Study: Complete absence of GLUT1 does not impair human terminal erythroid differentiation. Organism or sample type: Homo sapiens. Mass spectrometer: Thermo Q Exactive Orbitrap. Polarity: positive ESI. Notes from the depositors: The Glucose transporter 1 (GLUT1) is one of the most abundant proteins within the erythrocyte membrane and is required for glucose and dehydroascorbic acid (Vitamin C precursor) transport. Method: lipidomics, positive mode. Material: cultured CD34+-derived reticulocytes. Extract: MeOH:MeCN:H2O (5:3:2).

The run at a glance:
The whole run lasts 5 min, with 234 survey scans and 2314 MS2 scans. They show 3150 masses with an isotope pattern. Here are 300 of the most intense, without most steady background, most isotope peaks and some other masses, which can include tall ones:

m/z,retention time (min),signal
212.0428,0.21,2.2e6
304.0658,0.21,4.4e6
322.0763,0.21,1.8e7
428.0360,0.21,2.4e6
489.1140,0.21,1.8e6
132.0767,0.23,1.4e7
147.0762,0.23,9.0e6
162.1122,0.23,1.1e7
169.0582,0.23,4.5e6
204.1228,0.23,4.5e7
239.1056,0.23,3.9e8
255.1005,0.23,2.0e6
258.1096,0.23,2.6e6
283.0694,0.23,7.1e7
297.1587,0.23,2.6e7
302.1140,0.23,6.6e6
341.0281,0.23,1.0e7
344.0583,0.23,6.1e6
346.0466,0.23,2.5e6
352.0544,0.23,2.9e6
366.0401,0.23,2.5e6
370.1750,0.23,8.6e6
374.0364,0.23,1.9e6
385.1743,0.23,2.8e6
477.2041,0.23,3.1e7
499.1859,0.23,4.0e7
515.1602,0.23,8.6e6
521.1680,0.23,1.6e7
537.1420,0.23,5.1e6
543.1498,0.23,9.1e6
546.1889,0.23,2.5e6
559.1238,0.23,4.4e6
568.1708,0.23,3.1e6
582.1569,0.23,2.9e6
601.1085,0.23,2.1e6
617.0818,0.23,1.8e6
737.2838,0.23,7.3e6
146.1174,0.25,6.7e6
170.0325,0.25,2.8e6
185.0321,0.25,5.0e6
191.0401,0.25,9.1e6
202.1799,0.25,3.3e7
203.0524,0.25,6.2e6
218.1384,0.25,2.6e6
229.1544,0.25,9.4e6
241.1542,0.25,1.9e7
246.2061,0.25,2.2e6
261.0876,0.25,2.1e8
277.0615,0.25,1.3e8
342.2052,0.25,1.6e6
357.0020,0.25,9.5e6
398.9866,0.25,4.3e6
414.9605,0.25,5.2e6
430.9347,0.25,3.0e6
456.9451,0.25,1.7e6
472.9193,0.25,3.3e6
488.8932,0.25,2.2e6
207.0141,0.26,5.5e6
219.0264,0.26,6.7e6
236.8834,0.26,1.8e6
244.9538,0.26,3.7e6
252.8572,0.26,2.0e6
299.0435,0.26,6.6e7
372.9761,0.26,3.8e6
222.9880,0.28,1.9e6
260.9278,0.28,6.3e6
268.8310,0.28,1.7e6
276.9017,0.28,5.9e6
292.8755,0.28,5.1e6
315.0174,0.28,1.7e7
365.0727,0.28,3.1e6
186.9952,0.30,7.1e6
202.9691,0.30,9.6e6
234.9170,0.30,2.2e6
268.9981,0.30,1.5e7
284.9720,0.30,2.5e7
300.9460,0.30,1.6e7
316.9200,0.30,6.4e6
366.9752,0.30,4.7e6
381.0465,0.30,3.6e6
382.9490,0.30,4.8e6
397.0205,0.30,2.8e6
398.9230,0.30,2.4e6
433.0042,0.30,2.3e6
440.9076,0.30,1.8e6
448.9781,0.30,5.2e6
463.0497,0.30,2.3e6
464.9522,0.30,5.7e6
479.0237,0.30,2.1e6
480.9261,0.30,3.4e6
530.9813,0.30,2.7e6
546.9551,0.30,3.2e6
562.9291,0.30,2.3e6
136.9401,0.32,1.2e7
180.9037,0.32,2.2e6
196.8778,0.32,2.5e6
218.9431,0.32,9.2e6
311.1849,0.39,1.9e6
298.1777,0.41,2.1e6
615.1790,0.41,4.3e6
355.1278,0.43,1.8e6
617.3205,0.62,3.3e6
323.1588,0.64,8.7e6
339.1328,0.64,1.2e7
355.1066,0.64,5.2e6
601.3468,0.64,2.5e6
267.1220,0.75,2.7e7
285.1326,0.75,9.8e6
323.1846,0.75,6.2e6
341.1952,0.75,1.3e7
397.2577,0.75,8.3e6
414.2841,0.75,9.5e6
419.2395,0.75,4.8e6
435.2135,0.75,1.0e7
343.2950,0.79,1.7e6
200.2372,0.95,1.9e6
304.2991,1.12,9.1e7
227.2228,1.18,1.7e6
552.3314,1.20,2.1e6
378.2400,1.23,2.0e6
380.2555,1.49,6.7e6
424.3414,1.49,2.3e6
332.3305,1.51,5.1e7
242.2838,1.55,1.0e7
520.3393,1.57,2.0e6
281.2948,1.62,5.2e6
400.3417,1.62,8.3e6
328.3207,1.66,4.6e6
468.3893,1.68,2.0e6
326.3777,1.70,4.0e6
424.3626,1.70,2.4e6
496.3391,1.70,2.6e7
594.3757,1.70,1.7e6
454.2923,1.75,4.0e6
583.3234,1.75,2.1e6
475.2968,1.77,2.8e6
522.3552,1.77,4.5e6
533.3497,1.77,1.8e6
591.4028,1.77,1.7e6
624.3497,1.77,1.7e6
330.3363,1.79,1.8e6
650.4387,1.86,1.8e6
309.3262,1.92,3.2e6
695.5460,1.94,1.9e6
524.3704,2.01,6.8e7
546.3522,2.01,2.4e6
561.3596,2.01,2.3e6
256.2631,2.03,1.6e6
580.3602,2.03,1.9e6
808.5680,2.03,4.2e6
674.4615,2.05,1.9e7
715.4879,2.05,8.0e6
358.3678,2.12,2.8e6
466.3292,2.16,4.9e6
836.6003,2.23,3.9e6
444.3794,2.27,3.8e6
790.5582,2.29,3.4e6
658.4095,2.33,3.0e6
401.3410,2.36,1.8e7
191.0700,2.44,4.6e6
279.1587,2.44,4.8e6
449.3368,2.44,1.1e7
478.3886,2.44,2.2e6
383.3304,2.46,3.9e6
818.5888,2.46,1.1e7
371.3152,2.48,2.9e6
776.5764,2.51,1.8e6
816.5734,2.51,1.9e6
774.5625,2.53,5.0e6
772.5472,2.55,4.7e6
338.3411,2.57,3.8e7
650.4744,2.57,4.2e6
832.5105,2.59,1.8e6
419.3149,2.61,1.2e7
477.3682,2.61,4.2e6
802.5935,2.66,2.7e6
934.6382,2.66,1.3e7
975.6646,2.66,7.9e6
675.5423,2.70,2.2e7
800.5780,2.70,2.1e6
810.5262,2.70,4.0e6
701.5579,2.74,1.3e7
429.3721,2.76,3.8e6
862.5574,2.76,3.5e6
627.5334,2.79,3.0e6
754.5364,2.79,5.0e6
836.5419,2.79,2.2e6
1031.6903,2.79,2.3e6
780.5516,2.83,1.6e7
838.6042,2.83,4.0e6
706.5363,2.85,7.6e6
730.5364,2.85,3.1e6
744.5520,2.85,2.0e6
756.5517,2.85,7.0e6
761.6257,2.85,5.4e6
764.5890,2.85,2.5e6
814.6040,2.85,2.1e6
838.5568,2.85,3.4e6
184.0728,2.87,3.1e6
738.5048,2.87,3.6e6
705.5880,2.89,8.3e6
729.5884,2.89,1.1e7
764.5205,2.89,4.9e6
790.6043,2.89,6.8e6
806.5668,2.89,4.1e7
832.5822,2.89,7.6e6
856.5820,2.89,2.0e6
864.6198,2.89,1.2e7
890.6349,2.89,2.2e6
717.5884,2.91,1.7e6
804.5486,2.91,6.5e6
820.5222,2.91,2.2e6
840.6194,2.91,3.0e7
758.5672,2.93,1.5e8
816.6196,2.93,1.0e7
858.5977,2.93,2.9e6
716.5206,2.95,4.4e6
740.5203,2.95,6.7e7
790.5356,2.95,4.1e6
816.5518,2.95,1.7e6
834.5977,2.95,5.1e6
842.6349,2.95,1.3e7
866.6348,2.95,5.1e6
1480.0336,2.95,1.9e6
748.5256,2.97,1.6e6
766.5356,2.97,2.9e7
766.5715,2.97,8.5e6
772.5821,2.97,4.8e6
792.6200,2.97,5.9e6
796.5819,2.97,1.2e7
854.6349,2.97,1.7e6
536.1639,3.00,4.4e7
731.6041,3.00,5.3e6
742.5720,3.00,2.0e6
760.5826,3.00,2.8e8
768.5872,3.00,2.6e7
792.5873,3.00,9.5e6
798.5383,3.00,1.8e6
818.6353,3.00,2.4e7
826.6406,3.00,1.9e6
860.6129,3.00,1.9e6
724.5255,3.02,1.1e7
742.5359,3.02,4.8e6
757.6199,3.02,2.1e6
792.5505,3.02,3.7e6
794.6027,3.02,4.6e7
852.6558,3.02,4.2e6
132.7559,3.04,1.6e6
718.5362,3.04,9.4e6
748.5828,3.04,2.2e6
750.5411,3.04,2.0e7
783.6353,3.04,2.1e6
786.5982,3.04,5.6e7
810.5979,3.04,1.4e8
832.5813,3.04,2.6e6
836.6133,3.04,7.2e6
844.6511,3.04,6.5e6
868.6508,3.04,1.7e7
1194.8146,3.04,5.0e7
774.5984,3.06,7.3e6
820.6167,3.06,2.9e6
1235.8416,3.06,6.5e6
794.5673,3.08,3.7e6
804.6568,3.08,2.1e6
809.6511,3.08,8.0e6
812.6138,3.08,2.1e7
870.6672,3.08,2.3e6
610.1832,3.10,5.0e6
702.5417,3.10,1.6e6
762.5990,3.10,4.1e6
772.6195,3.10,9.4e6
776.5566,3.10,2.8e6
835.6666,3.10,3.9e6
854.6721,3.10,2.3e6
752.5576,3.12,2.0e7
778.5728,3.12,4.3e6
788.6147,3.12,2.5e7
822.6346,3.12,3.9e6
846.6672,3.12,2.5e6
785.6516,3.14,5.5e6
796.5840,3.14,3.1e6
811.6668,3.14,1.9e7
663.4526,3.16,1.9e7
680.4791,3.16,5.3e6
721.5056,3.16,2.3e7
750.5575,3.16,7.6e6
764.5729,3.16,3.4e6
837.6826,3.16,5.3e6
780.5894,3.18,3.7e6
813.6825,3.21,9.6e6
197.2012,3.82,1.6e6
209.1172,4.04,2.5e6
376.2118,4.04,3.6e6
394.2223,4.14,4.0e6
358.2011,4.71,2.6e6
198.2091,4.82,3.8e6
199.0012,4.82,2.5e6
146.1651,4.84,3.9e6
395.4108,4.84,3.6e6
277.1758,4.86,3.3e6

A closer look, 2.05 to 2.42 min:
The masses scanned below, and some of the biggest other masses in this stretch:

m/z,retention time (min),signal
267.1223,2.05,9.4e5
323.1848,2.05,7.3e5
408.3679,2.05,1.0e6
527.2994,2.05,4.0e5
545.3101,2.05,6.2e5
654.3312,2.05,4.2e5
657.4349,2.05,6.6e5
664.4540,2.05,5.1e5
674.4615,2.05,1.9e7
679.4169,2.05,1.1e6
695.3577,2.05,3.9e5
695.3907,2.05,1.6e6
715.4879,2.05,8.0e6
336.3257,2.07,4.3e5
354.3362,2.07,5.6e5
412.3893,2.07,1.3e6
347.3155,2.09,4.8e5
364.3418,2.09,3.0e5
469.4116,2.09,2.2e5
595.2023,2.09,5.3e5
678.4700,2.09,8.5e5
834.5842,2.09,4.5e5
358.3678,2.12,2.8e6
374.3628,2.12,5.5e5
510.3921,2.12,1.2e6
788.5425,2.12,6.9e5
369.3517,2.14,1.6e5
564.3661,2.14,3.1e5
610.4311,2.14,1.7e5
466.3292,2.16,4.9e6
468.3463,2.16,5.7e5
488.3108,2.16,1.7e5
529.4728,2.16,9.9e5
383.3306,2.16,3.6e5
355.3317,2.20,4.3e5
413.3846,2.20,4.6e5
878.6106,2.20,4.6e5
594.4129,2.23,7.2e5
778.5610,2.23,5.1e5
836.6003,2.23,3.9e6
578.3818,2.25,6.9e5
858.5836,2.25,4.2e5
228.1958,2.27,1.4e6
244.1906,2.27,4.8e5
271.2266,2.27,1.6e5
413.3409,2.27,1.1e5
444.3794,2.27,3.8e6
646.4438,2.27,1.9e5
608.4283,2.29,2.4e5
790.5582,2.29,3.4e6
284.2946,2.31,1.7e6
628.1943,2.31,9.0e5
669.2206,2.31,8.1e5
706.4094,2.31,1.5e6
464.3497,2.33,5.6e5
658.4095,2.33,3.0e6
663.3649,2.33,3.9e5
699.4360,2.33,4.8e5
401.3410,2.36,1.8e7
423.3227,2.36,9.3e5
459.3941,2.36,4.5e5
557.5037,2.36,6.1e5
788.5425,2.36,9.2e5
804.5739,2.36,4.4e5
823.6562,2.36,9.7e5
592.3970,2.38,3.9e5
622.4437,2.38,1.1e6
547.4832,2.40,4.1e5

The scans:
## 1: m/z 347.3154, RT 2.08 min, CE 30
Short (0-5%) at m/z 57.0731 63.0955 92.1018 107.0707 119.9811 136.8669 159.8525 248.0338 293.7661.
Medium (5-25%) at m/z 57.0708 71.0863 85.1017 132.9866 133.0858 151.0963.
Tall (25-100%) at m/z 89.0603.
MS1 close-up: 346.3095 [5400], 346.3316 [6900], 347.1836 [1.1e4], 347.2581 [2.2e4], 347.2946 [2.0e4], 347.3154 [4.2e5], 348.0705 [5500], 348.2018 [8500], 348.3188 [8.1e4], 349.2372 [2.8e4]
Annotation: [M+H]+ of C20H42O4; a weak lead is 2-[2-(2-tetradecoxyethoxy)ethoxy]ethanol, CCCCCCCCCCCCCCOCCOCCOCCO or something close to it. Estimated probability 0.52. Class: Organooxygen compounds.
Ranked candidates for C20H42O4 [M+H]+: 2-[2-(2-tetradecoxyethoxy)ethoxy]ethanol, CCCCCCCCCCCCCCOCCOCCOCCO: 0.41; something else: 0.59
Peak formulas, by exact mass: 151.0963 C6H15O4+; 107.0707 C4H11O3+; 85.1017 C6H13+; 71.0863 C5H11+; 57.0708 C4H9+

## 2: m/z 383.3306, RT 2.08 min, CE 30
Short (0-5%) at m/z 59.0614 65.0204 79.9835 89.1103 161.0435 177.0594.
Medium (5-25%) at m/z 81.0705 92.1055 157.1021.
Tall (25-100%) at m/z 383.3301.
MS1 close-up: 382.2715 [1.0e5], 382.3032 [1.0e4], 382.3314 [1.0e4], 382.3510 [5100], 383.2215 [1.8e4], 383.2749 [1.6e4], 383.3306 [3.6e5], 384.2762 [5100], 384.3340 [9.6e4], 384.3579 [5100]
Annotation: Ion formula probably C27H43O+.

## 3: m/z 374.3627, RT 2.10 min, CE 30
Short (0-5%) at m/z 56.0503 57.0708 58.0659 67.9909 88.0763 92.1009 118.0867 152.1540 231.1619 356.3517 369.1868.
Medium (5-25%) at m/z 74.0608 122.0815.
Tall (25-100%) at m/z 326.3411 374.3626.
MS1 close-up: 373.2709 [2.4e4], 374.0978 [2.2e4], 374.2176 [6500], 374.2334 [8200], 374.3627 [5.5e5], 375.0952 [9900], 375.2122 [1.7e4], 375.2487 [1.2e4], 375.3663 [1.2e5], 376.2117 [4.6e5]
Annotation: Ion formula C22H48NO3+; adduct and structure open.

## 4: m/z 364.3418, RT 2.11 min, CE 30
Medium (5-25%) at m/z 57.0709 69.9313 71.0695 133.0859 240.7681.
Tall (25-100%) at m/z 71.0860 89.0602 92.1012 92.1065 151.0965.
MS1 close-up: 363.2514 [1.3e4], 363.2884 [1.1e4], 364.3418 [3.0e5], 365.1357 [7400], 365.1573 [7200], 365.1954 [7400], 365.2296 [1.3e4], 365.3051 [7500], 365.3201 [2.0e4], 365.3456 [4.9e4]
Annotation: Appears at about the same time as scan 1, and together they fit one molecule, C20H42O4, as [M+H]+ there and [M+NH4]+ here. The ion is then C20H46NO4+.
Peak formulas, by exact mass: 151.0965 C6H15O4+; 71.0860 C5H11+; 57.0709 C4H9+

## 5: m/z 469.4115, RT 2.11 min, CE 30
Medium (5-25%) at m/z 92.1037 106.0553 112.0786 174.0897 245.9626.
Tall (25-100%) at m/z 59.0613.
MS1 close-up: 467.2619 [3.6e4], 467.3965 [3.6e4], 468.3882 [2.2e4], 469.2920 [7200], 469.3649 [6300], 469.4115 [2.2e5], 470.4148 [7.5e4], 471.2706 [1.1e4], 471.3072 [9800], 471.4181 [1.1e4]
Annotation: Ranked ion formulas (unconfirmed): C26H53N4O3+, score 0.25. Small ions: 59.0613 C2H7N2+.

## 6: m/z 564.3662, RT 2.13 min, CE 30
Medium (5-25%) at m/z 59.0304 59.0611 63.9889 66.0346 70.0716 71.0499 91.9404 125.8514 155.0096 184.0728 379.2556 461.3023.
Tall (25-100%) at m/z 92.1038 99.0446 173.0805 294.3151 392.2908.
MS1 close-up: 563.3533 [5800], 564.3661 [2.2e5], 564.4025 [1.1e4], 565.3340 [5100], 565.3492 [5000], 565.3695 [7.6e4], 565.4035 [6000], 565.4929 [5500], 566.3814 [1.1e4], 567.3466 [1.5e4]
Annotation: Ion formula probably C28H55NO8P+.
Peak formulas, by exact mass: 461.3023 C24H46O6P+; 294.3151 C20H40N+; 173.0805 C8H13O4+; 99.0446 C5H7O2+; 71.0499 C4H7O+; 66.0346 C4H4N+

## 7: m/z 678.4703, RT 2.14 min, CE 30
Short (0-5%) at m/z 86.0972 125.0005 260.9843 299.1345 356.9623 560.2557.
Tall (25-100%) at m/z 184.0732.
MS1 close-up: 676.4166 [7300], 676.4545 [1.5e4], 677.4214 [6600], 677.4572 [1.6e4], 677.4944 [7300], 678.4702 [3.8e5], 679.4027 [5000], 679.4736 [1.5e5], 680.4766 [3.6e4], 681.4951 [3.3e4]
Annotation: Ion formula C35H69NO9P+; adduct and structure open. Estimated probability 0.98.
Peak formulas, by exact mass: 184.0732 C5H15NO4P+; 86.0972 C5H12N+

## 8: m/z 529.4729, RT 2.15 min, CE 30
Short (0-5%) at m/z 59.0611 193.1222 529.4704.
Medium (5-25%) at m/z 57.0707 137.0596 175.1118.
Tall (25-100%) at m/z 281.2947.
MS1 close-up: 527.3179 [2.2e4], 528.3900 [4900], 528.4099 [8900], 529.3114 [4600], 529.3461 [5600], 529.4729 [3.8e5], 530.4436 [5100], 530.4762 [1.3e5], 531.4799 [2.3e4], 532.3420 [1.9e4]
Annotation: C34H61N2O2+ fits the precursor's mass; [M+H]+ of C34H60N2O2. Structure not assigned.
Peak formulas, by exact mass: 529.4704 C34H61N2O2+ precursor; 281.2947 C18H37N2+; 175.1118 C12H15O+; 137.0596 C8H9O2+; 59.0611 C2H7N2+; 57.0707 C4H9+

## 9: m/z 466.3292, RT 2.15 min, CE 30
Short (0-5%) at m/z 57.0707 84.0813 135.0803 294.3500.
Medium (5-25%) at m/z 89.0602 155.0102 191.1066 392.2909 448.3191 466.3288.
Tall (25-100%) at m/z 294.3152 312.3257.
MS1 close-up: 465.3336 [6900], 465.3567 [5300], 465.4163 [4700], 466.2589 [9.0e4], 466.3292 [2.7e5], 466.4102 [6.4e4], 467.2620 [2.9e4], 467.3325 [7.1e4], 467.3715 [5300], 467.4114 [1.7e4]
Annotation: Ion C23H49NO6P+, likely [M+H]+ of C23H48NO6P; structure open. Estimated probability 0.95. Class: Glycerophospholipids.
Peak formulas, by exact mass: 466.3288 C23H49NO6P+ precursor; 448.3191 C23H47NO5P+ (H2O lost); 312.3257 C20H42NO+; 294.3152 C20H40N+; 191.1066 C12H15O2+; 155.0102 C3H8O5P+; 84.0813 C5H10N+

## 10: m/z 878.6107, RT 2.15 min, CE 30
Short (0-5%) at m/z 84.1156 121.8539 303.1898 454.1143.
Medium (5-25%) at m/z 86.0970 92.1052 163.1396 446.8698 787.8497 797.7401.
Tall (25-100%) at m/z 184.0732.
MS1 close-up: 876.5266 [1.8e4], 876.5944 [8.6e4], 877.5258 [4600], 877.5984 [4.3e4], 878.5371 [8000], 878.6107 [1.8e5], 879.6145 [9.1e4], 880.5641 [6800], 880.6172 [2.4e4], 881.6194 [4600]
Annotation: Ion formula probably C46H89NO12P+. This scan alone may not settle the call. Estimated probability 0.72.
Ranked candidates for C46H90NO13P [M+H-H2O]+: CCCCCCCCCCCCCCCC(=O)OCC(COC1OC(COP(=O)([O-])OCC[N+](C)(C)C)C(O)C(O)C1O)OC(=O)CCCCCCCCCCCCCCC: 0.26; something else: 0.74
Peak formulas, by exact mass: 184.0732 C5H15NO4P+; 86.0970 C5H12N+

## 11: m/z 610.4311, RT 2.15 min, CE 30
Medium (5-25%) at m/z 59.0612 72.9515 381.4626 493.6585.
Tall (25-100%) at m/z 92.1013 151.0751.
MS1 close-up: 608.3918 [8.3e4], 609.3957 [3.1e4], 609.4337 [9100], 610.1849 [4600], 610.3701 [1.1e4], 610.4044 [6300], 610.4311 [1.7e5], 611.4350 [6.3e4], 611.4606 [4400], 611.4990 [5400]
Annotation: Ion formula probably C34H60NO8+. Much of the strong signal is not assigned to this ion.

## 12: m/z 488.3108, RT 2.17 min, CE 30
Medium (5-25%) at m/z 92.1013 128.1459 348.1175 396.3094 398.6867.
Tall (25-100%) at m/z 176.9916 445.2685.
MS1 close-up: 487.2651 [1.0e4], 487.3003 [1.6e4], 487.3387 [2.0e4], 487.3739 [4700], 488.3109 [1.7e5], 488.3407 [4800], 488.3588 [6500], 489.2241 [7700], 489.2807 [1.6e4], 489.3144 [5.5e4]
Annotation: Appears at about the same time as scan 9, and together they fit one molecule, C23H48NO6P, as [M+H]+ there and [M+Na]+ here. A weak lead: LPE O-18:1, C23H48NO6P, [M+Na]+.

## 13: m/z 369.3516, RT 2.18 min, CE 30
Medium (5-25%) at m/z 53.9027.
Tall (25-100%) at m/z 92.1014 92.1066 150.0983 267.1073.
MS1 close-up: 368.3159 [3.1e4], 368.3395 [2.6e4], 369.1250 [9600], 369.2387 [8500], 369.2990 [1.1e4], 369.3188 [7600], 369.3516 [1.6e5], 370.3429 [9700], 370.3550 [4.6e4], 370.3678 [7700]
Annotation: Ion formula probably C27H45+. May be an in-source fragment. Much of the strong signal is not assigned to this ion.

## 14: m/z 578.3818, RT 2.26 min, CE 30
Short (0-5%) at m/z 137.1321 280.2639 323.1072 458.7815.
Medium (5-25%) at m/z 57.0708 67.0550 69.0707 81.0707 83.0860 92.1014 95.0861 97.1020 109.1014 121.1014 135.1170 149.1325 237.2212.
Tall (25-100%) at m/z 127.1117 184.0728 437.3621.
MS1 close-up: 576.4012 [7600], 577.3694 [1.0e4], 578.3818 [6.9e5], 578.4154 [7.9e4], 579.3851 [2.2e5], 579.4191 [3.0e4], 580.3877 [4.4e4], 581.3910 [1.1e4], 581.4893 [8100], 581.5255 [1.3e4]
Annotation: Ion formula C29H57NO8P+; adduct and structure open. Estimated probability 1.00. Class: Glycerophospholipids.
Peak formulas, by exact mass: 437.3621 C27H49O4+; 280.2639 C18H34NO+; 237.2212 C16H29O+; 149.1325 C11H17+; 137.1321 C10H17+; 135.1170 C10H15+; 127.1117 C8H15O+; 121.1014 C9H13+; 109.1014 C8H13+; 97.1020 C7H13+; 95.0861 C7H11+; 83.0860 C6H11+; 81.0707 C6H9+; 69.0707 C5H9+; 67.0550 C5H7+; 57.0708 C4H9+

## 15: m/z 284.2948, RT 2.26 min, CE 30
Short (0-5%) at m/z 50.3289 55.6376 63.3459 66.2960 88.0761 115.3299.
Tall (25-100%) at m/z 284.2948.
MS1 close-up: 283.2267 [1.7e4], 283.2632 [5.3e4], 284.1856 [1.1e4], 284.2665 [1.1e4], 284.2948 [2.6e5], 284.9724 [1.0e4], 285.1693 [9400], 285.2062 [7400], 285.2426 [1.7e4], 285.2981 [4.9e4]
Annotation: Ion formula C18H38NO+; adduct and structure open. This scan alone may not settle the call.

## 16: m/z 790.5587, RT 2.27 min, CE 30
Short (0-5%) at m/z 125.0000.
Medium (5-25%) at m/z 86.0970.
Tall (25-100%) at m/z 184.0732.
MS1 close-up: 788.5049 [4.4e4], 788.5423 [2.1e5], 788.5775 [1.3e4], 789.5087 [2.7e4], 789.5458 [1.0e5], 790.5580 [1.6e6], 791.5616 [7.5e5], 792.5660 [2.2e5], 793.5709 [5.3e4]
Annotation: Ion C42H81NO10P+, likely [M+H]+ of C42H80NO10P; structure open. Estimated probability 0.94.
Peak formulas, by exact mass: 184.0732 C5H15NO4P+; 86.0970 C5H12N+

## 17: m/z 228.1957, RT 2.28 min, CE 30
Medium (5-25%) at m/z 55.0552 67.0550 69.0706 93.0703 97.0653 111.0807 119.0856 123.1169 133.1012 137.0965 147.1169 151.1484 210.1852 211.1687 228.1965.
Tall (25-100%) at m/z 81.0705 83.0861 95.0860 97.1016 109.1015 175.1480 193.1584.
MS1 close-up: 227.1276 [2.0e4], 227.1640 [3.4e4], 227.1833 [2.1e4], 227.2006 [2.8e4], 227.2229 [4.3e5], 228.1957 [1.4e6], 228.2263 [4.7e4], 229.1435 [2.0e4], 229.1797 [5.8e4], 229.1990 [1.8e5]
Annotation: Ion formula C13H26NO2+; adduct and structure open. Estimated probability 1.00. Class: Fatty Acyls.
Peak formulas, by exact mass: 228.1965 C13H26NO2+ precursor; 210.1852 C13H24NO+ (H2O lost); 193.1584 C13H21O+ (H2O + NH3 lost); 175.1480 C13H19+ (2 H2O + NH3 lost); 151.1484 C11H19+ (C2H7NO2 lost); 147.1169 C11H15+; 133.1012 C10H13+; 123.1169 C9H15+; 119.0856 C9H11+; 111.0807 C7H11O+; 109.1015 C8H13+; 97.1016 C7H13+; 97.0653 C6H9O+; 95.0860 C7H11+; 93.0703 C7H9+; 83.0861 C6H11+; 81.0705 C6H9+; 69.0706 C5H9+; 67.0550 C5H7+; 55.0552 C4H7+

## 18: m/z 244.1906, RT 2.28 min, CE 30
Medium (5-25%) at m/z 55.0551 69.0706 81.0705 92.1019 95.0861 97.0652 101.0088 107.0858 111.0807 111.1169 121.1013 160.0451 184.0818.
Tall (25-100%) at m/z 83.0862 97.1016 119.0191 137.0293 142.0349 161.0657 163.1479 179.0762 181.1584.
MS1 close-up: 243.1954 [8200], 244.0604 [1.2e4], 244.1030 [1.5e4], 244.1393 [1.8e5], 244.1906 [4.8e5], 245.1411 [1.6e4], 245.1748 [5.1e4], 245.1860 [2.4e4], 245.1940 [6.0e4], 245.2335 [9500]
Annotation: Ion formula probably C13H26NO3+. The call may need more than this one scan. Much of the strong signal is not assigned to this ion.

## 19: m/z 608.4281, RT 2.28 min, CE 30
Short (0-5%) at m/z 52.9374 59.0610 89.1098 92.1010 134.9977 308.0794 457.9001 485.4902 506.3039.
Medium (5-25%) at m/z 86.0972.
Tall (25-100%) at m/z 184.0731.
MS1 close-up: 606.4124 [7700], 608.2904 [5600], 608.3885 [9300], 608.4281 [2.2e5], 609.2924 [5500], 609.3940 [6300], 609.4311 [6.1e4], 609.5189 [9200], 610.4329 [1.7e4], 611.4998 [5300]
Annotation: Lipid PC 23:0 (C31H62NO8P, [M+H]+); chains and positions are not fixed. Estimated probability 0.97.
Peak formulas, by exact mass: 184.0731 C5H15NO4P+; 86.0972 C5H12N+

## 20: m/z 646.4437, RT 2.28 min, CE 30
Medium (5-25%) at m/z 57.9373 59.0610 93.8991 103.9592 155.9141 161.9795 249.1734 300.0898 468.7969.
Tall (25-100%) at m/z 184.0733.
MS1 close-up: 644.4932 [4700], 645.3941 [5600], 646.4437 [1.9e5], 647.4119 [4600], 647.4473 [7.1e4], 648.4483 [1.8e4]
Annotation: PC 26:2, C34H64NO8P, [M+H]+; phosphatidylcholine by its class-specific fragments.
Peak formulas, by exact mass: 249.1734 C15H23NO2+•; 184.0733 C5H15NO4P+

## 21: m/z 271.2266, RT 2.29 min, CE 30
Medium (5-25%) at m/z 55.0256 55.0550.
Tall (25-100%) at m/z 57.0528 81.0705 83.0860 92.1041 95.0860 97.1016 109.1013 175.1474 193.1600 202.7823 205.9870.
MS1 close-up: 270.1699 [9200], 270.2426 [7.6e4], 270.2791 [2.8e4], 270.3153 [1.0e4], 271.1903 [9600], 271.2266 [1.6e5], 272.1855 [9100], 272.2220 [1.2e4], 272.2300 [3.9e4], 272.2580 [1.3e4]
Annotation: Ion formula probably C16H31O3+. Estimated probability 0.79.
Ranked candidates for C16H30O3 [M+H]+: Malyngolide, CCCCCCCCCC1(CO)CCC(C)C(=O)O1: 0.13; something else: 0.87
Peak formulas, by exact mass: 193.1600 C13H21O+; 109.1013 C8H13+; 97.1016 C7H13+; 95.0860 C7H11+; 83.0860 C6H11+; 81.0705 C6H9+; 55.0550 C4H7+

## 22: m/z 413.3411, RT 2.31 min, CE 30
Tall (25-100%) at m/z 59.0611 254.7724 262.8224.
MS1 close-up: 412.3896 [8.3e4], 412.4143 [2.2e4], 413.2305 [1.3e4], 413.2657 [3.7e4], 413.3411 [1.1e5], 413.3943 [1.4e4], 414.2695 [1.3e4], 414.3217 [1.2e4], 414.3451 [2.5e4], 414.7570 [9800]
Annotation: Ion formula probably C28H45O2+. Much of the strong signal is not assigned to this ion.

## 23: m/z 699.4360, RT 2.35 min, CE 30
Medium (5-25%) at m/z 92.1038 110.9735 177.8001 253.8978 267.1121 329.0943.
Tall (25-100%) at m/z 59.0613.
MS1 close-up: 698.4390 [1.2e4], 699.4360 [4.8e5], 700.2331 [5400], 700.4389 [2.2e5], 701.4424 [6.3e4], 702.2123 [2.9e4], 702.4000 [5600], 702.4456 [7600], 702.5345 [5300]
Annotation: Ion formula probably C43H59N2O6+. This ion alone may not settle the call. Estimated probability 0.82.
Peak formulas, by exact mass: 329.0943 C20H13N2O3+; 59.0613 C2H7N2+

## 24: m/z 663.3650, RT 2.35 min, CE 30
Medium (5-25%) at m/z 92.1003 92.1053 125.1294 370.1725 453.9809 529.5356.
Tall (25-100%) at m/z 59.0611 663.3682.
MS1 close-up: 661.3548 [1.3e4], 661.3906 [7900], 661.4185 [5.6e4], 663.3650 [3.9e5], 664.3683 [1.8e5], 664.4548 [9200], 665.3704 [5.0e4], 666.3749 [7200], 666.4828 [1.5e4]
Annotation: Ion formula probably C41H52NaO6+. This ion alone may not settle the call. Much of the strong signal is not assigned to this ion.

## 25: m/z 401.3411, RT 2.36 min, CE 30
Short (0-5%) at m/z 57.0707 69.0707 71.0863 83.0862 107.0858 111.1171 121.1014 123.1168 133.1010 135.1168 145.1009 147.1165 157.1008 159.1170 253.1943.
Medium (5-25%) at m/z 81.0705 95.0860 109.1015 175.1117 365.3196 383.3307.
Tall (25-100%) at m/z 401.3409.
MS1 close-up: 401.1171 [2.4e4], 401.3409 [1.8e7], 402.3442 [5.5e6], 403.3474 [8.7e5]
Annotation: [M+H]+ of 7-Oxocholesterol (C27H44O2); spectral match. CC(C)CCCC(C)C1CCC2C3C(=O)C=C4CC(O)CCC4(C)C3CCC12C. Belongs to Lipids and lipid-like molecules > Steroids and steroid derivatives.
Peak formulas, by exact mass: 401.3409 C27H45O2+ precursor; 383.3307 C27H43O+ (H2O lost); 365.3196 C27H41+ (2 H2O lost); 175.1117 C12H15O+; 159.1170 C12H15+; 157.1008 C12H13+; 147.1165 C11H15+; 145.1009 C11H13+; 135.1168 C10H15+; 133.1010 C10H13+; 123.1168 C9H15+; 121.1014 C9H13+; 109.1015 C8H13+; 107.0858 C8H11+; 95.0860 C7H11+; 83.0862 C6H11+; 81.0705 C6H9+; 69.0707 C5H9+; 57.0707 C4H9+

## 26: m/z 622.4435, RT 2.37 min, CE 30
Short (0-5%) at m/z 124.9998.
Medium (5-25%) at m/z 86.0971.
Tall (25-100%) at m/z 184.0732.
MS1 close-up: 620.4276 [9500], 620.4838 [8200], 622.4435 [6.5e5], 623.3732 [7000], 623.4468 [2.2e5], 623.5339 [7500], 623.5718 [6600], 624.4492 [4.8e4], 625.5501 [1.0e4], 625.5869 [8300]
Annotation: Ion formula C32H65NO8P+; adduct and structure open. Estimated probability 1.00. Class: Glycerophospholipids.
Peak formulas, by exact mass: 184.0732 C5H15NO4P+; 86.0971 C5H12N+

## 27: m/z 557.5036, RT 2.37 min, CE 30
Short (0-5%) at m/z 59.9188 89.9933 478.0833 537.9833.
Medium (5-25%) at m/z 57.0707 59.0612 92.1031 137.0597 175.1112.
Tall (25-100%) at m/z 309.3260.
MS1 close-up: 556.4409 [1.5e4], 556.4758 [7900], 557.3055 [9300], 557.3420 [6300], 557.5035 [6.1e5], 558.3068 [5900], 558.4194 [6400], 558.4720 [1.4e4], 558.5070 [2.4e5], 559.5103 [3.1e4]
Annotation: Ranked ion formulas (unconfirmed): C36H65N2O2+, score 0.86. If right, neutral C36H64N2O2, [M+H]+. Under C36H65N2O2+: assigned ions: 309.3260 C20H41N2+, 137.0597 C8H9O2+, 59.0612 C2H7N2+, 57.0707 C4H9+.

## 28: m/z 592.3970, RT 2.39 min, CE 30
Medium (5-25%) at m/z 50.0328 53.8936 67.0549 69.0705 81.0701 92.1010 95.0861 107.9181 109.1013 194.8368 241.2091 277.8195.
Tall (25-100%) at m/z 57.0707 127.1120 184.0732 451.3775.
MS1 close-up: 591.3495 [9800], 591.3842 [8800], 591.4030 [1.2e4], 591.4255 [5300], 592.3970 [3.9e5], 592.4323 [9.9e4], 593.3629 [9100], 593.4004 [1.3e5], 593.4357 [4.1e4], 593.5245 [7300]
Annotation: Ion formula C30H59NO8P+; adduct and structure open. Estimated probability 1.00. Class: Glycerophospholipids.
Peak formulas, by exact mass: 451.3775 C28H51O4+; 184.0732 C5H15NO4P+; 127.1120 C8H15O+; 109.1013 C8H13+; 95.0861 C7H11+; 81.0701 C6H9+; 69.0705 C5H9+; 67.0549 C5H7+; 57.0707 C4H9+

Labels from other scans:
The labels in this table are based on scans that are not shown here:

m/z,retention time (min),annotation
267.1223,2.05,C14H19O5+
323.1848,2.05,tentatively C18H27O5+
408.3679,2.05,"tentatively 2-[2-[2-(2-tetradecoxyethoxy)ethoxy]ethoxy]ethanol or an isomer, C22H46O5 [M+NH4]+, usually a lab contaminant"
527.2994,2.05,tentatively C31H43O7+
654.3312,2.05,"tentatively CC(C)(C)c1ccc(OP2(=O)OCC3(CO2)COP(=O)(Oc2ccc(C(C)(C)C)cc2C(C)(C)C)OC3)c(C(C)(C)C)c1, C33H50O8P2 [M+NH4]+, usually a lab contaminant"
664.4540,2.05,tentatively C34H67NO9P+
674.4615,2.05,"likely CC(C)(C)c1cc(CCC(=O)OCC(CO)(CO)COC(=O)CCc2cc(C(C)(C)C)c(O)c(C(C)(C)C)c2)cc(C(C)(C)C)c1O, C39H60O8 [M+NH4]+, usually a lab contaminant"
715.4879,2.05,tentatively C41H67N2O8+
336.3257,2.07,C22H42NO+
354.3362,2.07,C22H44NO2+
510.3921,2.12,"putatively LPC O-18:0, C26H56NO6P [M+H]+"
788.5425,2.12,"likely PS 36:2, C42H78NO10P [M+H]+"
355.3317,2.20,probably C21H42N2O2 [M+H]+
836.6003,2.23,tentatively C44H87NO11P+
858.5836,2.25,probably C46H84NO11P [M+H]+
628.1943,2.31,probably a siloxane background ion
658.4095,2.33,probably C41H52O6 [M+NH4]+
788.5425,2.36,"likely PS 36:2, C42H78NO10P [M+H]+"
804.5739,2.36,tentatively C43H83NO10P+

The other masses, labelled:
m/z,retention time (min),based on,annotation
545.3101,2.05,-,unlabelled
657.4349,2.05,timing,"probably [M+H]+ of the molecule that gives 674.4615 (C39H60O8), usually a lab contaminant"
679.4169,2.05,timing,"probably [M+Na]+ of the molecule that gives 674.4615 (C39H60O8), usually a lab contaminant"
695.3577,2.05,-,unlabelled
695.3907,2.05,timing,"probably [M+K]+ of the molecule that gives 674.4615 (C39H60O8), usually a lab contaminant"
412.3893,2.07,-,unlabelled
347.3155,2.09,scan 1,"tentatively 2-[2-(2-tetradecoxyethoxy)ethoxy]ethanol or an isomer, C20H42O4 [M+H]+, usually a lab contaminant"
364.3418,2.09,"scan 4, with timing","probably [M+NH4]+ of the molecule that gives 347.3155 (tentatively 2-[2-(2-tetradecoxyethoxy)ethoxy]ethanol or an isomer), usually a lab contaminant"
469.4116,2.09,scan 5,unlabelled
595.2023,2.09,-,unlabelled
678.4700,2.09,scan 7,C35H69NO9P+
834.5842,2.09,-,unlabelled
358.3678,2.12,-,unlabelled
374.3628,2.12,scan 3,probably C22H48NO3+
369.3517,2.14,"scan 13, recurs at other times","tentatively C27H45+ (the spectrum may be mixed) (perhaps background, or a peak's tail)"
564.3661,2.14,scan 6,tentatively C28H55NO8P+
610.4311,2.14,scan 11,tentatively C34H60NO8+ (the spectrum may be mixed)
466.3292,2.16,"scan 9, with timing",probably [M+H]+ of the molecule that gives 488.3108 (tentatively LPE O-18:1)
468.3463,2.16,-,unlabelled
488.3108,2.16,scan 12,"tentatively LPE O-18:1, C23H48NO6P [M+Na]+"
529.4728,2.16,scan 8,probably C34H60N2O2 [M+H]+
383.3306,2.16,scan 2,tentatively C27H43O+
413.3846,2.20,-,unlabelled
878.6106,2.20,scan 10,tentatively C46H89NO12P+
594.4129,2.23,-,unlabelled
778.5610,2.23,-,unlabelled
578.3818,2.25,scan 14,C29H57NO8P+
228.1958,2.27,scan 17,C13H26NO2+
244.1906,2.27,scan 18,tentatively C13H26NO3+ (the spectrum may be mixed)
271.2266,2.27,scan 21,tentatively C16H31O3+
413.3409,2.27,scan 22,tentatively C28H45O2+ (the spectrum may be mixed)
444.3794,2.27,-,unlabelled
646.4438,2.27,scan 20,"PC 26:2, C34H64NO8P [M+H]+"
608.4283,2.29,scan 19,"PC 23:0, C31H62NO8P [M+H]+"
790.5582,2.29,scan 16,probably C42H80NO10P [M+H]+
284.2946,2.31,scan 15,probably C18H38NO+
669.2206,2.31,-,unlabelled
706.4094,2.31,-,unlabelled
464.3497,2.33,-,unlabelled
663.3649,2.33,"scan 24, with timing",probably [M+Na]+ of the molecule that gives 658.4095 (C41H52O6)
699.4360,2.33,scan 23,tentatively C43H59N2O6+
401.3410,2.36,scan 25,"putatively 7-Oxocholesterol, C27H44O2 [M+H]+"
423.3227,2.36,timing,probably [M+Na]+ of the molecule that gives 401.3410 (putatively 7-Oxocholesterol)
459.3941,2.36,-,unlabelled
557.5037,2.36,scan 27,unlabelled
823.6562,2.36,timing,probably [2M+Na]+ of the molecule that gives 401.3410 (putatively 7-Oxocholesterol)
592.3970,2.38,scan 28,C30H59NO8P+
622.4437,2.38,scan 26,C32H65NO8P+
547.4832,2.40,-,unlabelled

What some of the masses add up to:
- At 2.05 min, 4 masses probably come from one molecule, likely CC(C)(C)c1cc(CCC(=O)OCC(CO)(CO)COC(=O)CCc2cc(C(C)(C)C)c(O)c(C(C)(C)C)c2)cc(C(C)(C)C)c1O (C39H60O8), usually a lab contaminant: 674.4615 [M+NH4]+, 657.4349 [M+H]+, 679.4169 [M+Na]+ and 695.3907 [M+K]+.
- At 2.09 min, 2 masses probably come from one molecule, tentatively 2-[2-(2-tetradecoxyethoxy)ethoxy]ethanol or an isomer (C20H42O4), usually a lab contaminant: 347.3155 [M+H]+ and 364.3418 [M+NH4]+.
- At 2.16 min, 2 masses probably come from one molecule, tentatively LPE O-18:1 (C23H48NO6P): 488.3108 [M+Na]+ and 466.3292 [M+H]+.
- At 2.33 min, 2 masses probably come from one molecule, C41H52O6: 658.4095 [M+NH4]+ and 663.3649 [M+Na]+.
- At 2.36 min, 3 masses probably come from one molecule, putatively 7-Oxocholesterol (C27H44O2): 401.3410 [M+H]+, 423.3227 [M+Na]+ and 823.6562 [2M+Na]+.